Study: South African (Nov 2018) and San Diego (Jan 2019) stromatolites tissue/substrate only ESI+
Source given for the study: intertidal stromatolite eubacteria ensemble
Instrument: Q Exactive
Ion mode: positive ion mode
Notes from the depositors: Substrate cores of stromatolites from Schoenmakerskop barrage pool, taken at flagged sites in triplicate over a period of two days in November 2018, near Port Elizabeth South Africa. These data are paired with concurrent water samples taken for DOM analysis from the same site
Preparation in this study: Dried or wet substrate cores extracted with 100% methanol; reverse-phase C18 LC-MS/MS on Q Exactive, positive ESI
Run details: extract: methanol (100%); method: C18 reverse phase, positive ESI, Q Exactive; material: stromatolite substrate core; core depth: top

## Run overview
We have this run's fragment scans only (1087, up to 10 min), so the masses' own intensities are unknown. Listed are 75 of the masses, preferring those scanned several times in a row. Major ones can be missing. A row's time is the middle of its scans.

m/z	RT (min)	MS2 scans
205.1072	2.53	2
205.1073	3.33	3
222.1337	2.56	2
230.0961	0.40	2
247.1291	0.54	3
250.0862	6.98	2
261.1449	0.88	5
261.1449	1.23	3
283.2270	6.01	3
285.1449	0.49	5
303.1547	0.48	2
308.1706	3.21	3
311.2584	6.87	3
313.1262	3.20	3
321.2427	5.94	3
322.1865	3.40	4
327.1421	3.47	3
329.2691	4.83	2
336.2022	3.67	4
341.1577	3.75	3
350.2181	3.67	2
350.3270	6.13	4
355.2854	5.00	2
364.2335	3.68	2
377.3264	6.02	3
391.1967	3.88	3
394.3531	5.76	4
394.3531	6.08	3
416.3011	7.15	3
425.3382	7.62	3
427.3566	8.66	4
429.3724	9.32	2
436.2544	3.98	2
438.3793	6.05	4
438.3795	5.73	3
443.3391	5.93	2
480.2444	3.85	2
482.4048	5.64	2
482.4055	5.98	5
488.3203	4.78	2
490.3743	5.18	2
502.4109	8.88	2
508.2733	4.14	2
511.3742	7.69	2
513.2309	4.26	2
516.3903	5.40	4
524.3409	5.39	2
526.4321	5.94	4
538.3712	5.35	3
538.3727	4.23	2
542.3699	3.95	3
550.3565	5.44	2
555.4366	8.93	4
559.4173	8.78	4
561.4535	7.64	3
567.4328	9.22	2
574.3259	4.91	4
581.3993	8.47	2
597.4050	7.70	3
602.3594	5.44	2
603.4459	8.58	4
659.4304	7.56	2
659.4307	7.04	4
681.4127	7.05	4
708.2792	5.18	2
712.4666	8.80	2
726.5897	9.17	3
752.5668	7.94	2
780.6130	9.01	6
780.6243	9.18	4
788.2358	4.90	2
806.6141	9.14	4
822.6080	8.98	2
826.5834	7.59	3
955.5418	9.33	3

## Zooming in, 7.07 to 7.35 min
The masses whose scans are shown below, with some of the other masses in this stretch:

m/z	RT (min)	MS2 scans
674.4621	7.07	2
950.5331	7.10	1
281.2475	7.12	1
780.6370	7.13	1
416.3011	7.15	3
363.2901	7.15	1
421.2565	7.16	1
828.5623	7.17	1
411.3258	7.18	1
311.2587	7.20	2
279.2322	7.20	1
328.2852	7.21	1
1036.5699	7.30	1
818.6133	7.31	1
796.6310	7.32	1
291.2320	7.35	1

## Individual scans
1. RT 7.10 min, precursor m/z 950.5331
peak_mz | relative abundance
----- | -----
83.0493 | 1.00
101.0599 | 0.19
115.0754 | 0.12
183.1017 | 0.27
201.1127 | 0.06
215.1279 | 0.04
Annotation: By mass alone: 115.0754 C6H11O2+, 101.0599 C5H9O2+, 83.0493 C5H7O+.

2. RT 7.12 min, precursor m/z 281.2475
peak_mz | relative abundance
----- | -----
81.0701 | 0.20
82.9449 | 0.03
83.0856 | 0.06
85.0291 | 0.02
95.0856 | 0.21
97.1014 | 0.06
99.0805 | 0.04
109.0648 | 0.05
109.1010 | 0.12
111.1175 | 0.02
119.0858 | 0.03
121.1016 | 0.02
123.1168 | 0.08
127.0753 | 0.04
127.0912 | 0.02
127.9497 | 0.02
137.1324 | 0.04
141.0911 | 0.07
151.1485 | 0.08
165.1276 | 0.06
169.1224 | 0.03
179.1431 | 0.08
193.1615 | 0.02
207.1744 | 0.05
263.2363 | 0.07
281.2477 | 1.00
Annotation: Composition C18H33O2+; not identified further. Confidence 1.00.
Peak formulas, by exact mass:
81.0701 C6H9+
83.0856 C6H11+
85.0291 C4H5O2+
95.0856 C7H11+
97.1014 C7H13+
99.0805 C6H11O+
109.0648 C7H9O+
109.1010 C8H13+
111.1175 C8H15+
119.0858 C9H11+
121.1016 C9H13+
123.1168 C9H15+
127.0753 C7H11O2+
137.1324 C10H17+
141.0911 C8H13O2+
151.1485 C11H19+
165.1276 C11H17O+
169.1224 C10H17O2+
179.1431 C12H19O+
207.1744 C14H23O+ (loss of C4H10O)
263.2363 C18H31O+ (loss of H2O)
281.2477 precursor

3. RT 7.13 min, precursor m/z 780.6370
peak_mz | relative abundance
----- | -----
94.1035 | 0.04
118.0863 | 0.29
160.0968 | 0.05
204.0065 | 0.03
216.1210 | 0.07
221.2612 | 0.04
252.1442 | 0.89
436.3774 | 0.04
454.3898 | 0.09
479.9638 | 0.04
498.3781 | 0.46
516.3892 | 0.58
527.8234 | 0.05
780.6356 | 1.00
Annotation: Ion formula probably C46H86NO8+. Confidence 0.62.
Peak formulas, by exact mass:
118.0863 C5H12NO2+
160.0968 C7H14NO3+
252.1442 C10H22NO6+
436.3774 C27H50NO3+
454.3898 C27H52NO4+
498.3781 C28H52NO6+
516.3892 C28H54NO7+
780.6356 precursor

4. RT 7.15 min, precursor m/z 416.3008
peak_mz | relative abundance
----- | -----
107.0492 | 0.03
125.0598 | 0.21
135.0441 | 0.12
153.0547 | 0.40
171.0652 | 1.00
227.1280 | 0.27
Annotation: Composition C22H42NO6+; not identified further. Confidence 0.94. Class: Carboxylic acids and derivatives.
Peak formulas, by exact mass:
125.0598 C7H9O2+
135.0441 C8H7O2+
153.0547 C8H9O3+
171.0652 C8H11O4+
227.1280 C12H19O4+

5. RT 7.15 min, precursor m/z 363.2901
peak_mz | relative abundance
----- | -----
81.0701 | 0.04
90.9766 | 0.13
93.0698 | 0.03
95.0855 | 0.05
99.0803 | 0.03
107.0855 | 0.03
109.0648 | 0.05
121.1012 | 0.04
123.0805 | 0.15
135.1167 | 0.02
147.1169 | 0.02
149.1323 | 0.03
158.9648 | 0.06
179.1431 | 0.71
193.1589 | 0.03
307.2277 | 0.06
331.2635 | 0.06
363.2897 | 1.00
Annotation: [M+H]+ of C23H38O3; a weak lead is methyl 11-(3,4-dimethyl-5-pentylfuran-2-yl)undec-10-enoate, CCCCCc1oc(C=CCCCCCCCCC(=O)OC)c(C)c1C or something close to it. Confidence 0.54.
Peak formulas, by exact mass:
81.0701 C6H9+
95.0855 C7H11+
99.0803 C6H11O+
109.0648 C7H9O+
121.1012 C9H13+
123.0805 C8H11O+
179.1431 C12H19O+
193.1589 C13H21O+
307.2277 C19H31O3+ (loss of C4H8)
331.2635 C22H35O2+ (loss of CH4O)
363.2897 precursor

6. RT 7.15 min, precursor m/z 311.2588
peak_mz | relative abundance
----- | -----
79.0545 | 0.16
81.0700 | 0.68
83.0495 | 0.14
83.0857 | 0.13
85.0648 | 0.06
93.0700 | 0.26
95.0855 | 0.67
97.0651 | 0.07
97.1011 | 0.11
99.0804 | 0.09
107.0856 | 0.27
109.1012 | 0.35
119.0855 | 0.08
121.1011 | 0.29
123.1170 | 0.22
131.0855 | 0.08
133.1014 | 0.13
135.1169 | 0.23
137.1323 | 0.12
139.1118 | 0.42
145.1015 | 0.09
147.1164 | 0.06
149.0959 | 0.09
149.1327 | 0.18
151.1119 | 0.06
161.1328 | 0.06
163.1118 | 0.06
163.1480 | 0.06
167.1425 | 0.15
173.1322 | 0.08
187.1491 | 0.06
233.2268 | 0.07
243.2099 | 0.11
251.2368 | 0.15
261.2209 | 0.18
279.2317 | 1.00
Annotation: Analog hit: FA 18:2;O | [M+H]+ | delta +14.0157 | +CH2. Likely C19H34O3, observed as [M+H]+. Probably one more CH2 (methylated form or homolog); the site is not known. Treat the relationship as a lead only.
Peak formulas, by exact mass:
79.0545 C6H7+
81.0700 C6H9+
83.0857 C6H11+
93.0700 C7H9+
95.0855 C7H11+
97.1011 C7H13+
99.0804 C6H11O+
107.0856 C8H11+
109.1012 C8H13+
119.0855 C9H11+
121.1011 C9H13+
123.1170 C9H15+
131.0855 C10H11+
133.1014 C10H13+
135.1169 C10H15+
137.1323 C10H17+
139.1118 C9H15O+
145.1015 C11H13+
147.1164 C11H15+
149.1327 C11H17+
151.1119 C10H15O+
161.1328 C12H17+
163.1118 C11H15O+
163.1480 C12H19+
167.1425 C11H19O+
233.2268 C17H29+ (loss of C2H6O3)
243.2099 C18H27+
251.2368 C17H31O+ (loss of C2H4O2)
261.2209 C18H29O+
279.2317 C18H31O2+ (loss of CH4O)

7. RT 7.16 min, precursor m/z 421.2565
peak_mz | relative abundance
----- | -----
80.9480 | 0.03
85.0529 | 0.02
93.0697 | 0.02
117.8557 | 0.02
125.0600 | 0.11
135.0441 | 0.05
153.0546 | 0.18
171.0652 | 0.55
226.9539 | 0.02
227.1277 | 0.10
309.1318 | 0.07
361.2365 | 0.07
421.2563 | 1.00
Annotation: C22H38NaO6+; most likely C22H38O6 as [M+Na]+. No structure assigned. Confidence 0.77.
Peak formulas, by exact mass:
125.0600 C7H9O2+
135.0441 C8H7O2+
153.0546 C8H9O3+
171.0652 C8H11O4+
227.1277 C12H19O4+
309.1318 C14H22NaO6+
421.2563 precursor

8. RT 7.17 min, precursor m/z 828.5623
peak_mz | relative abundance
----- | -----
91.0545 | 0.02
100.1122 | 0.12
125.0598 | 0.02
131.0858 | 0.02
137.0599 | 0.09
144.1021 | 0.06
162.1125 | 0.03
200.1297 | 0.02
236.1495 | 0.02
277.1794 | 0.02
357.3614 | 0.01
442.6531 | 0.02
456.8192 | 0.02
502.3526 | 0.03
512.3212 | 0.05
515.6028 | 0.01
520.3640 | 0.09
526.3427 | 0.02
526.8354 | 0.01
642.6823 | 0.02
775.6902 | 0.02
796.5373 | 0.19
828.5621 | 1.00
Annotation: Neutral losses: CH4O to 796.5373. By mass alone: 162.1125 C7H16NO3+, 144.1021 C7H14NO2+, 131.0858 C10H11+, 125.0598 C7H9O2+, 100.1122 C6H14N+, 91.0545 C7H7+.

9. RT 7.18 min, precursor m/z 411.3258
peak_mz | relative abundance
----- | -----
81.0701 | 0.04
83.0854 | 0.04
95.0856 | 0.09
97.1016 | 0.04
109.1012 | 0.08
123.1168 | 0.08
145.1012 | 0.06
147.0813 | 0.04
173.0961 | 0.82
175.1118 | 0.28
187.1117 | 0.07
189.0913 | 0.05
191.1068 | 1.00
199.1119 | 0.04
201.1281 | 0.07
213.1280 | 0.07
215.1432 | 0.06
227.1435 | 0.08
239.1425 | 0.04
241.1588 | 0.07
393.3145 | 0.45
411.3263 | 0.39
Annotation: Composition C28H43O2+; not identified further. Confidence 1.00. Class: Steroids and steroid derivatives.
Peak formulas, by exact mass:
83.0854 C6H11+
95.0856 C7H11+
109.1012 C8H13+
123.1168 C9H15+
145.1012 C11H13+
173.0961 C12H13O+
175.1118 C12H15O+
187.1117 C13H15O+
189.0913 C12H13O2+
191.1068 C12H15O2+
199.1119 C14H15O+
201.1281 C14H17O+
213.1280 C15H17O+
215.1432 C15H19O+
227.1435 C16H19O+
241.1588 C17H21O+
393.3145 C28H41O+ (loss of H2O)
411.3263 precursor

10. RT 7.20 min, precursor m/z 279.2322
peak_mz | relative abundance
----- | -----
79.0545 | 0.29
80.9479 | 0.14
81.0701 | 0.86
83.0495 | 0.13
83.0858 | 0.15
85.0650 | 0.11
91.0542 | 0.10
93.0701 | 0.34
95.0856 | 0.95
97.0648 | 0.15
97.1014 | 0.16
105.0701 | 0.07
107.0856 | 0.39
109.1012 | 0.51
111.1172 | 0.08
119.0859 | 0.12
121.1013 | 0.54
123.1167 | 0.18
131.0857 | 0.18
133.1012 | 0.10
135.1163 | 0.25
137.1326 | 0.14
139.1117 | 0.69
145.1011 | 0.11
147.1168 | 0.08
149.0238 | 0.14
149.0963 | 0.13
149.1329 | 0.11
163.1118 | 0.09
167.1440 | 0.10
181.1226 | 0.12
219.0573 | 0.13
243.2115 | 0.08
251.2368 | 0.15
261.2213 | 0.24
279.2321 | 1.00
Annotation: Composition C18H31O2+; not identified further. Confidence 1.00.
Peak formulas, by exact mass:
79.0545 C6H7+
81.0701 C6H9+
83.0495 C5H7O+
83.0858 C6H11+
85.0650 C5H9O+
91.0542 C7H7+
93.0701 C7H9+
95.0856 C7H11+
97.0648 C6H9O+
97.1014 C7H13+
105.0701 C8H9+
107.0856 C8H11+
109.1012 C8H13+
111.1172 C8H15+
119.0859 C9H11+
121.1013 C9H13+
123.1167 C9H15+
131.0857 C10H11+
133.1012 C10H13+
135.1163 C10H15+
137.1326 C10H17+
139.1117 C9H15O+
145.1011 C11H13+
147.1168 C11H15+
149.0963 C10H13O+
149.1329 C11H17+
163.1118 C11H15O+
167.1440 C11H19O+
181.1226 C11H17O2+ (loss of C7H14)
243.2115 C18H27+ (loss of 2 H2O)
251.2368 C17H31O+ (loss of CO)
261.2213 C18H29O+ (loss of H2O)
279.2321 precursor

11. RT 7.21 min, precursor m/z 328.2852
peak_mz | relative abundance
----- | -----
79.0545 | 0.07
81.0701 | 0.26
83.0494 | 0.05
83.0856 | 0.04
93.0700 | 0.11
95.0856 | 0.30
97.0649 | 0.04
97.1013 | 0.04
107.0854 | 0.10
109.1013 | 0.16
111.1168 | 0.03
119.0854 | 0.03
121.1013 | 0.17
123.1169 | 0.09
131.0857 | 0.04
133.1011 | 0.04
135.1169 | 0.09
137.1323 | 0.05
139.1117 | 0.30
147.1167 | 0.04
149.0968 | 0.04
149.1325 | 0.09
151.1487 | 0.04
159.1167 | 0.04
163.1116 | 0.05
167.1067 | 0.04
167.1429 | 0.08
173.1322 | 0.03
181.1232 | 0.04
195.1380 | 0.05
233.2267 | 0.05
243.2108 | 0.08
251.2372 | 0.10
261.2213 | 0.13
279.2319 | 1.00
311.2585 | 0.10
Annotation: Appears at about the same time as scan 6, and together they fit one molecule, C19H34O3, as [M+H]+ there and [M+NH4]+ here. That would make the ion C19H38NO3+.
Peak formulas, by exact mass:
79.0545 C6H7+
81.0701 C6H9+
83.0494 C5H7O+
83.0856 C6H11+
93.0700 C7H9+
95.0856 C7H11+
97.1013 C7H13+
107.0854 C8H11+
109.1013 C8H13+
121.1013 C9H13+
123.1169 C9H15+
131.0857 C10H11+
135.1169 C10H15+
137.1323 C10H17+
139.1117 C9H15O+
149.1325 C11H17+
163.1116 C11H15O+
167.1067 C10H15O2+
167.1429 C11H19O+
233.2267 C17H29+
243.2108 C18H27+
251.2372 C17H31O+ (loss of C2H7NO2)
261.2213 C18H29O+
279.2319 C18H31O2+
311.2585 C19H35O3+ (loss of NH3)

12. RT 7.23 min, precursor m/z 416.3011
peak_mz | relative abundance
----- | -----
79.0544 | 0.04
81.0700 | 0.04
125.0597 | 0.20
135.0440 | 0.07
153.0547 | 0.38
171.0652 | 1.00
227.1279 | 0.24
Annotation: Elutes with scan 7, and the two masses fit one molecule, C22H38O6, as [M+Na]+ there and [M+NH4]+ here. The ion is then C22H42NO6+.
Peak formulas, by exact mass:
125.0597 C7H9O2+
135.0440 C8H7O2+
153.0547 C8H9O3+
171.0652 C8H11O4+
227.1279 C12H19O4+

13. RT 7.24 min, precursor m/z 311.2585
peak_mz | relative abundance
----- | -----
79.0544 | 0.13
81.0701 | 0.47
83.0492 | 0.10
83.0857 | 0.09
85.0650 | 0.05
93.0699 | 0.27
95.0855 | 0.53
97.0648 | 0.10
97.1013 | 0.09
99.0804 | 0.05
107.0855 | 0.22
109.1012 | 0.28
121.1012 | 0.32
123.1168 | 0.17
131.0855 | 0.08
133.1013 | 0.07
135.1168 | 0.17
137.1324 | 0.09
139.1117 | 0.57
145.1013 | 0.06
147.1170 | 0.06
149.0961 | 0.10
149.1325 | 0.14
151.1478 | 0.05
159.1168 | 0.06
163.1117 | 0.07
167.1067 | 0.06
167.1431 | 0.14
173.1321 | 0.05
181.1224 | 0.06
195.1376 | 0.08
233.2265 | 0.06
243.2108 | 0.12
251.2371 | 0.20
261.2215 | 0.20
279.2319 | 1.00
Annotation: Level 3: related to FA 18:2;O, with +CH2 (+14.0157 Da). That gives C19H34O3 ([M+H]+). Treat the relationship as a lead only.
Peak formulas, by exact mass:
79.0544 C6H7+
81.0701 C6H9+
83.0857 C6H11+
93.0699 C7H9+
95.0855 C7H11+
97.1013 C7H13+
99.0804 C6H11O+
107.0855 C8H11+
109.1012 C8H13+
121.1012 C9H13+
123.1168 C9H15+
131.0855 C10H11+
133.1013 C10H13+
135.1168 C10H15+
137.1324 C10H17+
139.1117 C9H15O+
145.1013 C11H13+
147.1170 C11H15+
149.1325 C11H17+
151.1478 C11H19+
159.1168 C12H15+
163.1117 C11H15O+
167.1431 C11H19O+
195.1376 C12H19O2+
233.2265 C17H29+ (loss of C2H6O3)
243.2108 C18H27+
251.2371 C17H31O+ (loss of C2H4O2)
261.2215 C18H29O+
279.2319 C18H31O2+ (loss of CH4O)

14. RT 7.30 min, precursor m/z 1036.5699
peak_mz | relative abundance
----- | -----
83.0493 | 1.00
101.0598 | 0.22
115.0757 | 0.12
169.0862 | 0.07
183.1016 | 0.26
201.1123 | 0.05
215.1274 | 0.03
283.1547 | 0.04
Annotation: Ion formula probably C50H86NO21+. Confidence 0.66.
Peak formulas, by exact mass:
83.0493 C5H7O+
101.0598 C5H9O2+
115.0757 C6H11O2+
169.0862 C9H13O3+
183.1016 C10H15O3+
201.1123 C10H17O4+
283.1547 C15H23O5+

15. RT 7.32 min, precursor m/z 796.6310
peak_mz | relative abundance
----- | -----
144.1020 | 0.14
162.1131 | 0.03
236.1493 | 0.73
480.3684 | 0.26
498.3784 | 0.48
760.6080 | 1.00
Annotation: Neutral losses: 2 H2O to 760.6080. By mass alone: 144.1020 C7H14NO2+.

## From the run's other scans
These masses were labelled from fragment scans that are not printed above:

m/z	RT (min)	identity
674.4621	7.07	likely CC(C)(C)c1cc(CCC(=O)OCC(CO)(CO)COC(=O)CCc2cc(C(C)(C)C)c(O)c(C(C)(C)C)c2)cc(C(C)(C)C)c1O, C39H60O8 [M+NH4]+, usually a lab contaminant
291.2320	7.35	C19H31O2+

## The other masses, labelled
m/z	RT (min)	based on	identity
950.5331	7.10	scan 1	unlabelled
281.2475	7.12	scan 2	C18H33O2+
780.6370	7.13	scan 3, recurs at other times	tentatively C46H86NO8+ (perhaps background, or a peak's tail)
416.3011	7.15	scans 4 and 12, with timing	probably [M+NH4]+ of the molecule that gives 421.2565 (C22H38O6)
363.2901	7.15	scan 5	tentatively methyl 11-(3,4-dimethyl-5-pentylfuran-2-yl)undec-10-enoate or an isomer, C23H38O3 [M+H]+
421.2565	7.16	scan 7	probably C22H38O6 [M+Na]+
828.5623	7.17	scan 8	unlabelled
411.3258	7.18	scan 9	C28H43O2+
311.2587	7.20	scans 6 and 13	probably C19H34O3 [M+H]+
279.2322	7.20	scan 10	C18H31O2+
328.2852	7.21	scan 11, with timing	probably [M+NH4]+ of the molecule that gives 311.2587 (C19H34O3)
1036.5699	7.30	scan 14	tentatively C50H86NO21+
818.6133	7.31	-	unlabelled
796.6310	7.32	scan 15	unlabelled

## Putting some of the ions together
- At 7.16 min, 2 masses probably come from one molecule, C22H38O6: 421.2565 [M+Na]+ and 416.3011 [M+NH4]+.
- At 7.20 min, 2 masses probably come from one molecule, C19H34O3: 311.2587 [M+H]+ and 328.2852 [M+NH4]+.